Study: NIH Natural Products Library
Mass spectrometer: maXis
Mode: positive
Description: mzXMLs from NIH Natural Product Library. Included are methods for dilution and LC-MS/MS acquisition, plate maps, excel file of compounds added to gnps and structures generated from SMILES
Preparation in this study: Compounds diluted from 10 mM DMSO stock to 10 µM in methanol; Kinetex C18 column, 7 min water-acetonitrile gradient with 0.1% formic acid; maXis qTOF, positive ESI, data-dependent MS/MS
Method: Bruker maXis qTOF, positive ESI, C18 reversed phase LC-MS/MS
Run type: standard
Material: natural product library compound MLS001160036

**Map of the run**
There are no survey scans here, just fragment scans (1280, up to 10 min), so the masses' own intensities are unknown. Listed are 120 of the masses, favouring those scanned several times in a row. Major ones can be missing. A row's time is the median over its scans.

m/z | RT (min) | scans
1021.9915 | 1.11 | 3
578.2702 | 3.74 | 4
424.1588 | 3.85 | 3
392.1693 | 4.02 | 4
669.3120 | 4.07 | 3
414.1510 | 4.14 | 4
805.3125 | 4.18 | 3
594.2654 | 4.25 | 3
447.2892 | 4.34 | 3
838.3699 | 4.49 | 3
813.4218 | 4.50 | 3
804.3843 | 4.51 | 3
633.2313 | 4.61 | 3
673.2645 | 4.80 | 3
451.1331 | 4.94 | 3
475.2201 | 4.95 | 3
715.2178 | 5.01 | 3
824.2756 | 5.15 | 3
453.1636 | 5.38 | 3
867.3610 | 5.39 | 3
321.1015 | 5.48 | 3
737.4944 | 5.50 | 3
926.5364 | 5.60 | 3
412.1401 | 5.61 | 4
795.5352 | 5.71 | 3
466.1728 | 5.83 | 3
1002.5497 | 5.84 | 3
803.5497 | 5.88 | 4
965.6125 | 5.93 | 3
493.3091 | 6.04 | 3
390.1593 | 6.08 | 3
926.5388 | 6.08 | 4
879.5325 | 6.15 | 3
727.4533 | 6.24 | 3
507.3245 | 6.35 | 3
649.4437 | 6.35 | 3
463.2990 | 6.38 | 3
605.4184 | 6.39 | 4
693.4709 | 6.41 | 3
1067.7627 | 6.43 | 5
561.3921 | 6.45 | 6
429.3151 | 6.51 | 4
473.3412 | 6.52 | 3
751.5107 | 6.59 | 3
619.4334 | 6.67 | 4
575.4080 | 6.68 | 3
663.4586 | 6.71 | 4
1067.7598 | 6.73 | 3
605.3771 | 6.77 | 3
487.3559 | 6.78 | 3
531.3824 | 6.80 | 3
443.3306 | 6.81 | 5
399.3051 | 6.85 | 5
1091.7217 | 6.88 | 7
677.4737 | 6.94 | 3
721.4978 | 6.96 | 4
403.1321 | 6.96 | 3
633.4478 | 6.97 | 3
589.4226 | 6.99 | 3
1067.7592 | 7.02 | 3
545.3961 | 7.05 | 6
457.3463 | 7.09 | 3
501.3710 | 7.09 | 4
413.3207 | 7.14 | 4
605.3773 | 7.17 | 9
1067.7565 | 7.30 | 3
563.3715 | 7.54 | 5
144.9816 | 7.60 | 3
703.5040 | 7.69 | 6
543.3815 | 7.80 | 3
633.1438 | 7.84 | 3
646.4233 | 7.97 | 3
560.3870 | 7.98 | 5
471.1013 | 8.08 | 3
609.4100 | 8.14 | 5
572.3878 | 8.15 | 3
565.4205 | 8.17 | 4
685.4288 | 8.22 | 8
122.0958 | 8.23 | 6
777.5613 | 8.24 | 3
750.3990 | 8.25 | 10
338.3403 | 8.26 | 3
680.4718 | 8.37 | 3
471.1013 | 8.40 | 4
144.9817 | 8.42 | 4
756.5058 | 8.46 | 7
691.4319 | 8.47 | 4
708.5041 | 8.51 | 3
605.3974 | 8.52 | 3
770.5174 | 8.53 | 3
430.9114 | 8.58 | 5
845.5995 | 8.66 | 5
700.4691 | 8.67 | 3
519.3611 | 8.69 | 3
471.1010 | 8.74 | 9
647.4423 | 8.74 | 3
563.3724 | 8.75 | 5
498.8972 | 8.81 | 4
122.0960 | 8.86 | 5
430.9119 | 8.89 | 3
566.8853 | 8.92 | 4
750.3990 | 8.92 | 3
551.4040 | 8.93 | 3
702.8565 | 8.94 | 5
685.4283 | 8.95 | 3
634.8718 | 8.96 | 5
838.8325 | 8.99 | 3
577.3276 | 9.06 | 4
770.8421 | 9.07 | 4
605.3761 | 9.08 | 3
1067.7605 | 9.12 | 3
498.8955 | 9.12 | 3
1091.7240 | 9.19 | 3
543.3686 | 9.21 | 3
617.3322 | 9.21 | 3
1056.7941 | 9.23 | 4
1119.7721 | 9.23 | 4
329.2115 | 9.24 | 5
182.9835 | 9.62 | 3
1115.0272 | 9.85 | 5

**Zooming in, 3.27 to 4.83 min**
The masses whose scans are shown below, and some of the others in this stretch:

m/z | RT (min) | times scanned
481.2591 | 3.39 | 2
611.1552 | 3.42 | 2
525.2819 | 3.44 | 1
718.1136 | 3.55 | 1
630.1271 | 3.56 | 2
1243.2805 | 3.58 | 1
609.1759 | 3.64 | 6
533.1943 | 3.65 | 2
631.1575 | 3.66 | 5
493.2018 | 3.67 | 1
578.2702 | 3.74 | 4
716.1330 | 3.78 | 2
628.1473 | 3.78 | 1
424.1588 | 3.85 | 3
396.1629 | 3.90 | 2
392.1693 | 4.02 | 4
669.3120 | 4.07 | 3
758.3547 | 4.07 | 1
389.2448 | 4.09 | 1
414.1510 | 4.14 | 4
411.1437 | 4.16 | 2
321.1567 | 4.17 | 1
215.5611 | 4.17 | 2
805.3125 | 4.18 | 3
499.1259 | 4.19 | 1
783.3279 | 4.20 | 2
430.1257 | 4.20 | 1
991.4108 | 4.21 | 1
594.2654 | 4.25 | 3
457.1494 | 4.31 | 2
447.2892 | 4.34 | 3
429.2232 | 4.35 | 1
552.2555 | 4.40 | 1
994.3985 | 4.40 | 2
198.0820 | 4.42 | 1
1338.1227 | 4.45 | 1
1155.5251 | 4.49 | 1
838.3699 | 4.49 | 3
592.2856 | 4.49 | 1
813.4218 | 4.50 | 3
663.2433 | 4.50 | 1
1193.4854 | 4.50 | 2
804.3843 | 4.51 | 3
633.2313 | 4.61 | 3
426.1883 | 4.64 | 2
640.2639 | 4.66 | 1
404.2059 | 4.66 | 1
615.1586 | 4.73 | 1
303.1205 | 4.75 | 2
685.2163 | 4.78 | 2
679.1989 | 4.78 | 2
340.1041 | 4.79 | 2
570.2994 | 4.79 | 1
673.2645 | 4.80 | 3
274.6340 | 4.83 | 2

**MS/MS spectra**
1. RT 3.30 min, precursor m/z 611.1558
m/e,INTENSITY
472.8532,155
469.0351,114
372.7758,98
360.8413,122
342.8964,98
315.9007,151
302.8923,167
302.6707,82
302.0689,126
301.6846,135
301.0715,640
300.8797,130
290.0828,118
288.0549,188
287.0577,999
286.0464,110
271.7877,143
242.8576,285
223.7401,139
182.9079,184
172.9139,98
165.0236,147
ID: Tentative composition C27H31O16+. Class: Flavonoids.

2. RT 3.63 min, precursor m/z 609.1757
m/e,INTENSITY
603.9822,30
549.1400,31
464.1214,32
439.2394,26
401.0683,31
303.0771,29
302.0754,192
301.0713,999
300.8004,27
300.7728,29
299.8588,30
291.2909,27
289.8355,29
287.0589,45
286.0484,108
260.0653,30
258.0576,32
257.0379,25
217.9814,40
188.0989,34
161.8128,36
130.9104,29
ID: Formula C28H32O15, ion [M+H]+. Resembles Diosmin (COc1ccc(-c2cc(=O)c3c(O)cc(OC4OC(COC5OC(C)C(O)C(O)C5O)C(O)C(O)C4O)cc3o2)cc1O) but not peak for peak; possibly an isomer. Could also be Diosmetin-7-O-neohesperidoside (COc1ccc(-c2cc(=O)c3c(O)cc(OC4OC(CO)C(O)C(O)C4OC4OC(C)C(O)C(O)C4O)cc3o2)cc1O).

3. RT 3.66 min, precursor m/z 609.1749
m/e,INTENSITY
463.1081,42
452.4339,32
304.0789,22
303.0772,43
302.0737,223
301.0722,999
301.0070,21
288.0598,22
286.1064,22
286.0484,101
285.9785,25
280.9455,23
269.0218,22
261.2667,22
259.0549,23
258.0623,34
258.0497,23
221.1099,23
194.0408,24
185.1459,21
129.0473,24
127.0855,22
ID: Tentatively Diosmin, COc1ccc(-c2cc(=O)c3c(O)cc(OC4OC(COC5OC(C)C(O)C(O)C5O)C(O)C(O)C4O)cc3o2)cc1O or a related isomer (C28H32O15, [M+H]+). Class: Flavonoids.
Possible structures for C28H32O15 [M+H]+ (probability): 7% Diosmin, COc1ccc(-c2cc(=O)c3c(O)cc(OC4OC(COC5OC(C)C(O)C(O)C5O)C(O)C(O)C4O)cc3o2)cc1O; 3% COc1ccc(-c2cc(=O)c3c(O)c(OC4OC(COC5OC(C)C(O)C(O)C5O)C(O)C(O)C4O)c(O)cc3o2)cc1; 90% none of these

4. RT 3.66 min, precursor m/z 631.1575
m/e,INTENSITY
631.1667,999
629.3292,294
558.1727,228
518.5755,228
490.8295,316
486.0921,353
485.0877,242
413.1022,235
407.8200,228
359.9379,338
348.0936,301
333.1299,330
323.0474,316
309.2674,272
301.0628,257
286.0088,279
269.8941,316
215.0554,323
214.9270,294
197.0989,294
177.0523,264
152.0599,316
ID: Comes out with scan 2, and together they fit one molecule, C28H32O15, as [M+H]+ there and [M+Na]+ here. Tentatively Diosmin, COc1ccc(-c2cc(=O)c3c(O)cc(OC4OC(COC5OC(C)C(O)C(O)C5O)C(O)C(O)C4O)cc3o2)cc1O or a related isomer (C28H32O15, [M+Na]+). Class: Flavonoids. This ion alone may not settle the call.

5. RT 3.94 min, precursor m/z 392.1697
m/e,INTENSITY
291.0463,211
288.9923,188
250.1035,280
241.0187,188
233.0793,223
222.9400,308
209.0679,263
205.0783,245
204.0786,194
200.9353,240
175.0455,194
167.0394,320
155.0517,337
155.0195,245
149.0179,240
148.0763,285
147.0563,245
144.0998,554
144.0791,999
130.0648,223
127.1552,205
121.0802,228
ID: Tentatively O=C(CNC(=O)N1CC(=O)Nc2ccccc21)NCCc1c[nH]c2ccccc12 or a related isomer (C21H21N5O3, [M+H]+).
Possible structures for C21H21N5O3 [M+H]+ (probability): 43% O=C(CNC(=O)N1CC(=O)Nc2ccccc21)NCCc1c[nH]c2ccccc12; 5% O=C(CC1NC(=O)N(CCc2c[nH]c3ccccc23)C1=O)NCc1ccncc1; 3% O=C(CC1NC(=O)N(CCc2c[nH]c3ccccc23)C1=O)NCc1cccnc1; 49% none of these

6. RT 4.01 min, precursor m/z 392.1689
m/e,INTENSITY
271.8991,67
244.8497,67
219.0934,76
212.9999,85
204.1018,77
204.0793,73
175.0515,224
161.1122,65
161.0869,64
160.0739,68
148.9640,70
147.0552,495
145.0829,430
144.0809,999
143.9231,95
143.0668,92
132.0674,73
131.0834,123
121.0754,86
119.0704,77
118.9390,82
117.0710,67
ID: Likely O=C(CNC(=O)N1CC(=O)Nc2ccccc21)NCCc1c[nH]c2ccccc12 (C21H21N5O3, [M+H]+). Class: Carboxylic acids and derivatives.
Possible structures for C21H21N5O3 [M+H]+ (probability): 79% O=C(CNC(=O)N1CC(=O)Nc2ccccc21)NCCc1c[nH]c2ccccc12; 21% none of these

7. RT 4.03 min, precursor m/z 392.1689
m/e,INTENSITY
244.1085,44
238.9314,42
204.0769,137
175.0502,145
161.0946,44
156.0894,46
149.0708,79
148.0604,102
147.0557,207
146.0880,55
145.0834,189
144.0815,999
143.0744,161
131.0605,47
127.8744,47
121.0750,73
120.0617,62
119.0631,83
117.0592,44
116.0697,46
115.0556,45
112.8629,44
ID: [M+H]+ of C21H21N5O3; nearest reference O=C(CNC(=O)N1CC(=O)Nc2ccccc21)NCCc1c[nH]c2ccccc12, or a close isomer. Class: Carboxylic acids and derivatives.

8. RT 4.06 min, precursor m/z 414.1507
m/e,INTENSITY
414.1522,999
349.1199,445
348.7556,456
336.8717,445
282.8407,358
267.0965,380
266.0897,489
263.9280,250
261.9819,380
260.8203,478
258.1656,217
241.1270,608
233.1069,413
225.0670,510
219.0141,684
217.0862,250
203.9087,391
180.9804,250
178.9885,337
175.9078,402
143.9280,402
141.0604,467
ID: Ion formula C21H21N5NaO3+; adduct and structure open. This ion alone may not settle the call. Some main peaks are unassigned, so the spectrum may be mixed.

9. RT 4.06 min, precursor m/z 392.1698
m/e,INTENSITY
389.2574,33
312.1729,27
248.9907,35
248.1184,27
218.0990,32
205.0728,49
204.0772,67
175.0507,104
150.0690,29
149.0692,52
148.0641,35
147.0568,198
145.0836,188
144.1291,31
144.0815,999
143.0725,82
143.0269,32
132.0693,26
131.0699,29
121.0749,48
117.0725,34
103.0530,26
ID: Level 3: C21H21N5O3 | [M+H]+ | O=C(CNC(=O)N1CC(=O)Nc2ccccc21)NCCc1c[nH]c2ccccc12 or isomer. (Organic acids and derivatives / Carboxylic acids and derivatives)

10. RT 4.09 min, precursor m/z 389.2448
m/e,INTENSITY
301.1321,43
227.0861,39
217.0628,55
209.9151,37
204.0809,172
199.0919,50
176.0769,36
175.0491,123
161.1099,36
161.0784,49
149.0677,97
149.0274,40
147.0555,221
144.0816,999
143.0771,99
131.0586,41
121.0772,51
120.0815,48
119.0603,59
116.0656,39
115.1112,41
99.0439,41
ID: Candidate ion formulas, none certain: C19H37N2O4S+ 0.09. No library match.

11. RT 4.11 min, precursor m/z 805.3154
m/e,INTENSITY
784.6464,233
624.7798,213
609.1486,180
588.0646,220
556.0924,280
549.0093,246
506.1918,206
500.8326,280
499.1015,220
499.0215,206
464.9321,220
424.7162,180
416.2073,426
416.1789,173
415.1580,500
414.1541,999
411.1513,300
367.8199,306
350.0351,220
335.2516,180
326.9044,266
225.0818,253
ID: [2M+Na]+ of C21H21N5O3; best candidate, uncertain: O=C(CNC(=O)N1CC(=O)Nc2ccccc21)NCCc1c[nH]c2ccccc12. Class: Carboxylic acids and derivatives. This ion alone may not settle the call.

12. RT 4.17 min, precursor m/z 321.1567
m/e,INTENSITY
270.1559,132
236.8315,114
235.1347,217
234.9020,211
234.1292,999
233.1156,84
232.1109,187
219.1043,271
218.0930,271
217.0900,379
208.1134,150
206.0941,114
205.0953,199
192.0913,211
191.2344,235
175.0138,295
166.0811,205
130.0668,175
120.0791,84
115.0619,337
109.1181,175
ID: Tentative composition C20H21N2O2+.
Possible structures for C20H20N2O2 [M+H]+ (probability): 34% COC(=O)C1Cc2c([nH]c3ccccc23)C(c2ccccc2C)N1; 7% COC(=O)C1Cc2c([nH]c3ccccc23)C(c2ccc(C)cc2)N1; 59% none of these

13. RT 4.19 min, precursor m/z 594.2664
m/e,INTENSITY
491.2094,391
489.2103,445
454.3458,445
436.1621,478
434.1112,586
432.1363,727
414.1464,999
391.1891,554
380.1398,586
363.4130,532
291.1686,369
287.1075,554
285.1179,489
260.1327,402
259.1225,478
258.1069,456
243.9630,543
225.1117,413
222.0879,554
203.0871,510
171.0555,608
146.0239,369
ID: Precursor loses C8H13NO5 to 391.1891. Candidate ion formulas, none certain: C29H44N3O6S2+ 0.13; C28H40N3O11+ 0.11. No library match.

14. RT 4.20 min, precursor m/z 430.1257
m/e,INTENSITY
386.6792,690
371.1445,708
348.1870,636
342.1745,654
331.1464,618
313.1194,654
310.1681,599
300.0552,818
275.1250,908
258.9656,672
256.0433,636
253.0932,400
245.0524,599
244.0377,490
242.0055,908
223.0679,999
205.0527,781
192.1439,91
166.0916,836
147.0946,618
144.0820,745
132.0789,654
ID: Comes out with scan 11, and the two masses fit one molecule, C21H21N5O3, as [2M+Na]+ there and [M+K]+ here. From this scan alone: Candidate ion formulas, none certain: C21H24N3O3S2+ 0.10. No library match.

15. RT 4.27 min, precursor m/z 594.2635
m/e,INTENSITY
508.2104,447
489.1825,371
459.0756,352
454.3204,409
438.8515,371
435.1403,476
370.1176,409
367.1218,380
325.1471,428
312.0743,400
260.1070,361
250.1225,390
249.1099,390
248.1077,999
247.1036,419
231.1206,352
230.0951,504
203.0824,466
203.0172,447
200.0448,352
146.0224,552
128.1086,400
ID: Candidate ion formulas, none certain: C26H45NO12P+ 0.12. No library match.

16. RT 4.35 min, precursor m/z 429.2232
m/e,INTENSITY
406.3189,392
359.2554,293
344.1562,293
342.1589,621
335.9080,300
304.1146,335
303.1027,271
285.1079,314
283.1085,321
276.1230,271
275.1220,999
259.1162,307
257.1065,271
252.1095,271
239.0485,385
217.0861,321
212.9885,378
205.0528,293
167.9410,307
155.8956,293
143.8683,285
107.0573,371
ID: Tentative composition C24H31N2O5+. The selected precursor is its M+2 isotope peak.

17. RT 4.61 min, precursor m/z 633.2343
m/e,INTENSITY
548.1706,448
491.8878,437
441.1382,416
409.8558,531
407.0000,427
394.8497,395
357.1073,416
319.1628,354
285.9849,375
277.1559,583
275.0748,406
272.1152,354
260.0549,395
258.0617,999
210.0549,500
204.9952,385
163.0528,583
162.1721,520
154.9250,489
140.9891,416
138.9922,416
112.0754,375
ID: Formula: undetermined. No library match.

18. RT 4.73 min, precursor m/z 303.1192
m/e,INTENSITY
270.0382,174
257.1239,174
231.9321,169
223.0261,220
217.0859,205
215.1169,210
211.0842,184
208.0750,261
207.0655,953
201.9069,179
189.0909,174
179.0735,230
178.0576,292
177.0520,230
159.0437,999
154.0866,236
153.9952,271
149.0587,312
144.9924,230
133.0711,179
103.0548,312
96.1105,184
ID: [M+H-H2O]+ of C17H20O6; best candidate, uncertain: mycophenolic acid, COc1c(C)c2c(c(O)c1CC=C(C)CCC(=O)O)C(=O)OC2. Some main peaks are unassigned, so the spectrum may be mixed.

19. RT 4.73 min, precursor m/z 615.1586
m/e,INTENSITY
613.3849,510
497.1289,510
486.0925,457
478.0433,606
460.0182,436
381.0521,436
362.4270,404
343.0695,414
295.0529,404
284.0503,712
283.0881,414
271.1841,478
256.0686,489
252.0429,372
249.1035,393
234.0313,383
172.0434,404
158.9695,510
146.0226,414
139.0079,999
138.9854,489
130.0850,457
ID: Formula: undetermined. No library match.

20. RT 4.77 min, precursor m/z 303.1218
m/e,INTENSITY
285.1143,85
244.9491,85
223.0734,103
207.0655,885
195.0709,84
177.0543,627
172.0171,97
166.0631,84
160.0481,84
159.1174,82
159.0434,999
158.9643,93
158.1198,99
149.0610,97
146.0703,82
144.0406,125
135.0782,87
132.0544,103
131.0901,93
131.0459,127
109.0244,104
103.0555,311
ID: Ion formula C17H19O5+; adduct and structure open. Class: Isocoumarans.

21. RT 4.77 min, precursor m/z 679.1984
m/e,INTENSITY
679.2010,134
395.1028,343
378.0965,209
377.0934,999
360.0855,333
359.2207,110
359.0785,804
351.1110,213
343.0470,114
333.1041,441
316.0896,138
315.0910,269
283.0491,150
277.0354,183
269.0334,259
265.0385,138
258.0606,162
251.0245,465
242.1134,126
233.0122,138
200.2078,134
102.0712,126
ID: Candidate ion formulas, none certain: C30H35N2O16+ 0.11. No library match.

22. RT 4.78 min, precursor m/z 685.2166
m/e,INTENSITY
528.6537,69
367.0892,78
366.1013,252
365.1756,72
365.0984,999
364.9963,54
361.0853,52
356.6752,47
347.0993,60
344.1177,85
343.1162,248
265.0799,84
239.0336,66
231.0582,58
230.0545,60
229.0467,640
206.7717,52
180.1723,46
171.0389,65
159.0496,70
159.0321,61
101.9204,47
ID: Candidate ion formulas, none certain: C38H34N2NaO9+ 0.17. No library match.

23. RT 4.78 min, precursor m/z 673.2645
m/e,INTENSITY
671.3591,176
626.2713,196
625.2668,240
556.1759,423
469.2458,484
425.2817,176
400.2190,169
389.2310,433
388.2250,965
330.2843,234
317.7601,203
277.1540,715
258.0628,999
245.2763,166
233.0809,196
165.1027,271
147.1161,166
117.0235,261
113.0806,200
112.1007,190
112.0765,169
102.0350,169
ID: Precursor loses CH4S to 625.2668. Formula: undetermined. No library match.

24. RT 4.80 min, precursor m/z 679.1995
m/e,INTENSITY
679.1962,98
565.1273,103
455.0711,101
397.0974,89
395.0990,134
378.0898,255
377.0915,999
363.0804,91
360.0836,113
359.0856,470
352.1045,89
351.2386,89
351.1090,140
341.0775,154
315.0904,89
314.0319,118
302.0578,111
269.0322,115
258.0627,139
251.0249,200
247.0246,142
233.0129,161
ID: Candidate ion formulas, none certain: C28H40O17P+ 0.13. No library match.

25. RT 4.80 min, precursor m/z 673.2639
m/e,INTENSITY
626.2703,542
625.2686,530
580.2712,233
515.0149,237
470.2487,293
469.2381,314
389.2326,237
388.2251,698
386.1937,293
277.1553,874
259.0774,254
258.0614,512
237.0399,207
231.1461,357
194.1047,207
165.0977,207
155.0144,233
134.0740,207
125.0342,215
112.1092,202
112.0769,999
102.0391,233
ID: Precursor loses CH4S to 625.2686. Candidate ion formulas, none certain: C26H45N2O18+ 0.13. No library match.

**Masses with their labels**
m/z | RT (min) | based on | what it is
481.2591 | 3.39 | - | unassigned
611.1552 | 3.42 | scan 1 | tentatively C27H31O16+
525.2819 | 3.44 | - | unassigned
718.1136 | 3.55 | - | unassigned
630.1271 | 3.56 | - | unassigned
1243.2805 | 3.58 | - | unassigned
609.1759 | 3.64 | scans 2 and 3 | tentatively Diosmin or an isomer, C28H32O15 [M+H]+
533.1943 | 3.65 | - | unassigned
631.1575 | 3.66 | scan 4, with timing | probably [M+Na]+ of the molecule that gives 609.1759 (tentatively Diosmin or an isomer)
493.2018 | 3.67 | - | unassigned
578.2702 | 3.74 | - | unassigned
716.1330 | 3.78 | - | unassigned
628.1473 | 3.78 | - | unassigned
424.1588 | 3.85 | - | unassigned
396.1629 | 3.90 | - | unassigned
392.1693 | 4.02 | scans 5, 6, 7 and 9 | likely O=C(CNC(=O)N1CC(=O)Nc2ccccc21)NCCc1c[nH]c2ccccc12, C21H21N5O3 [M+H]+
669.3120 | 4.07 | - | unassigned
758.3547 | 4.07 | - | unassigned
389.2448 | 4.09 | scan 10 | unassigned
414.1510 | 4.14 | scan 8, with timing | probably [M+Na]+ of the molecule that gives 805.3125 (C21H21N5O3)
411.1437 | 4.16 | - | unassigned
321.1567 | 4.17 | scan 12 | tentatively C20H21N2O2+
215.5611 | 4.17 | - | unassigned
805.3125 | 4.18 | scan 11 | tentatively O=C(CNC(=O)N1CC(=O)Nc2ccccc21)NCCc1c[nH]c2ccccc12, C21H21N5O3 [2M+Na]+
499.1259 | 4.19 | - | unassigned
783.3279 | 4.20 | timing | probably [2M+H]+ of the molecule that gives 805.3125 (C21H21N5O3)
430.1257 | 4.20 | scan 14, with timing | probably [M+K]+ of the molecule that gives 805.3125 (C21H21N5O3)
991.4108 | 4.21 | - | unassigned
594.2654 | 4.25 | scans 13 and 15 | unassigned
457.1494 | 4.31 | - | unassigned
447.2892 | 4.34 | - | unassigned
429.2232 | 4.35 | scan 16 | perhaps an isotope peak of C24H31N2O5+
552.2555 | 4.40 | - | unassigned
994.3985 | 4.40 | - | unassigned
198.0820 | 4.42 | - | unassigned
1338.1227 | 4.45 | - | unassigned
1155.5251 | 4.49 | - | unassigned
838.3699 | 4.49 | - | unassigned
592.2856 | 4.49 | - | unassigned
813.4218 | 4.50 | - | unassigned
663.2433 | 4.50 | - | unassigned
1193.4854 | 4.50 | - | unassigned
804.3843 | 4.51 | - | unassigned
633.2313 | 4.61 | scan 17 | unassigned
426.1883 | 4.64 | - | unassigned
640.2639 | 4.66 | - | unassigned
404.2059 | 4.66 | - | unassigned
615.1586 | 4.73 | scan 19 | unassigned
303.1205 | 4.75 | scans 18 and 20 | tentatively mycophenolic acid, C17H20O6 [M+H-H2O]+ (the spectrum may be mixed)
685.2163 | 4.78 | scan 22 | unassigned
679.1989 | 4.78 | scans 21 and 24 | unassigned
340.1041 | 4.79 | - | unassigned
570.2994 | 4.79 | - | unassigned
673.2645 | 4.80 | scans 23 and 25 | unassigned
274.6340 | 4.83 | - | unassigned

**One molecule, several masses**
- At 3.64 min, 2 masses probably come from one molecule, tentatively Diosmin or an isomer (C28H32O15): 609.1759 [M+H]+ and 631.1575 [M+Na]+.
- At 4.18 min, 4 masses probably come from one molecule, tentatively O=C(CNC(=O)N1CC(=O)Nc2ccccc21)NCCc1c[nH]c2ccccc12 (C21H21N5O3): 805.3125 [2M+Na]+, 414.1510 [M+Na]+, 430.1257 [M+K]+ and 783.3279 [2M+H]+.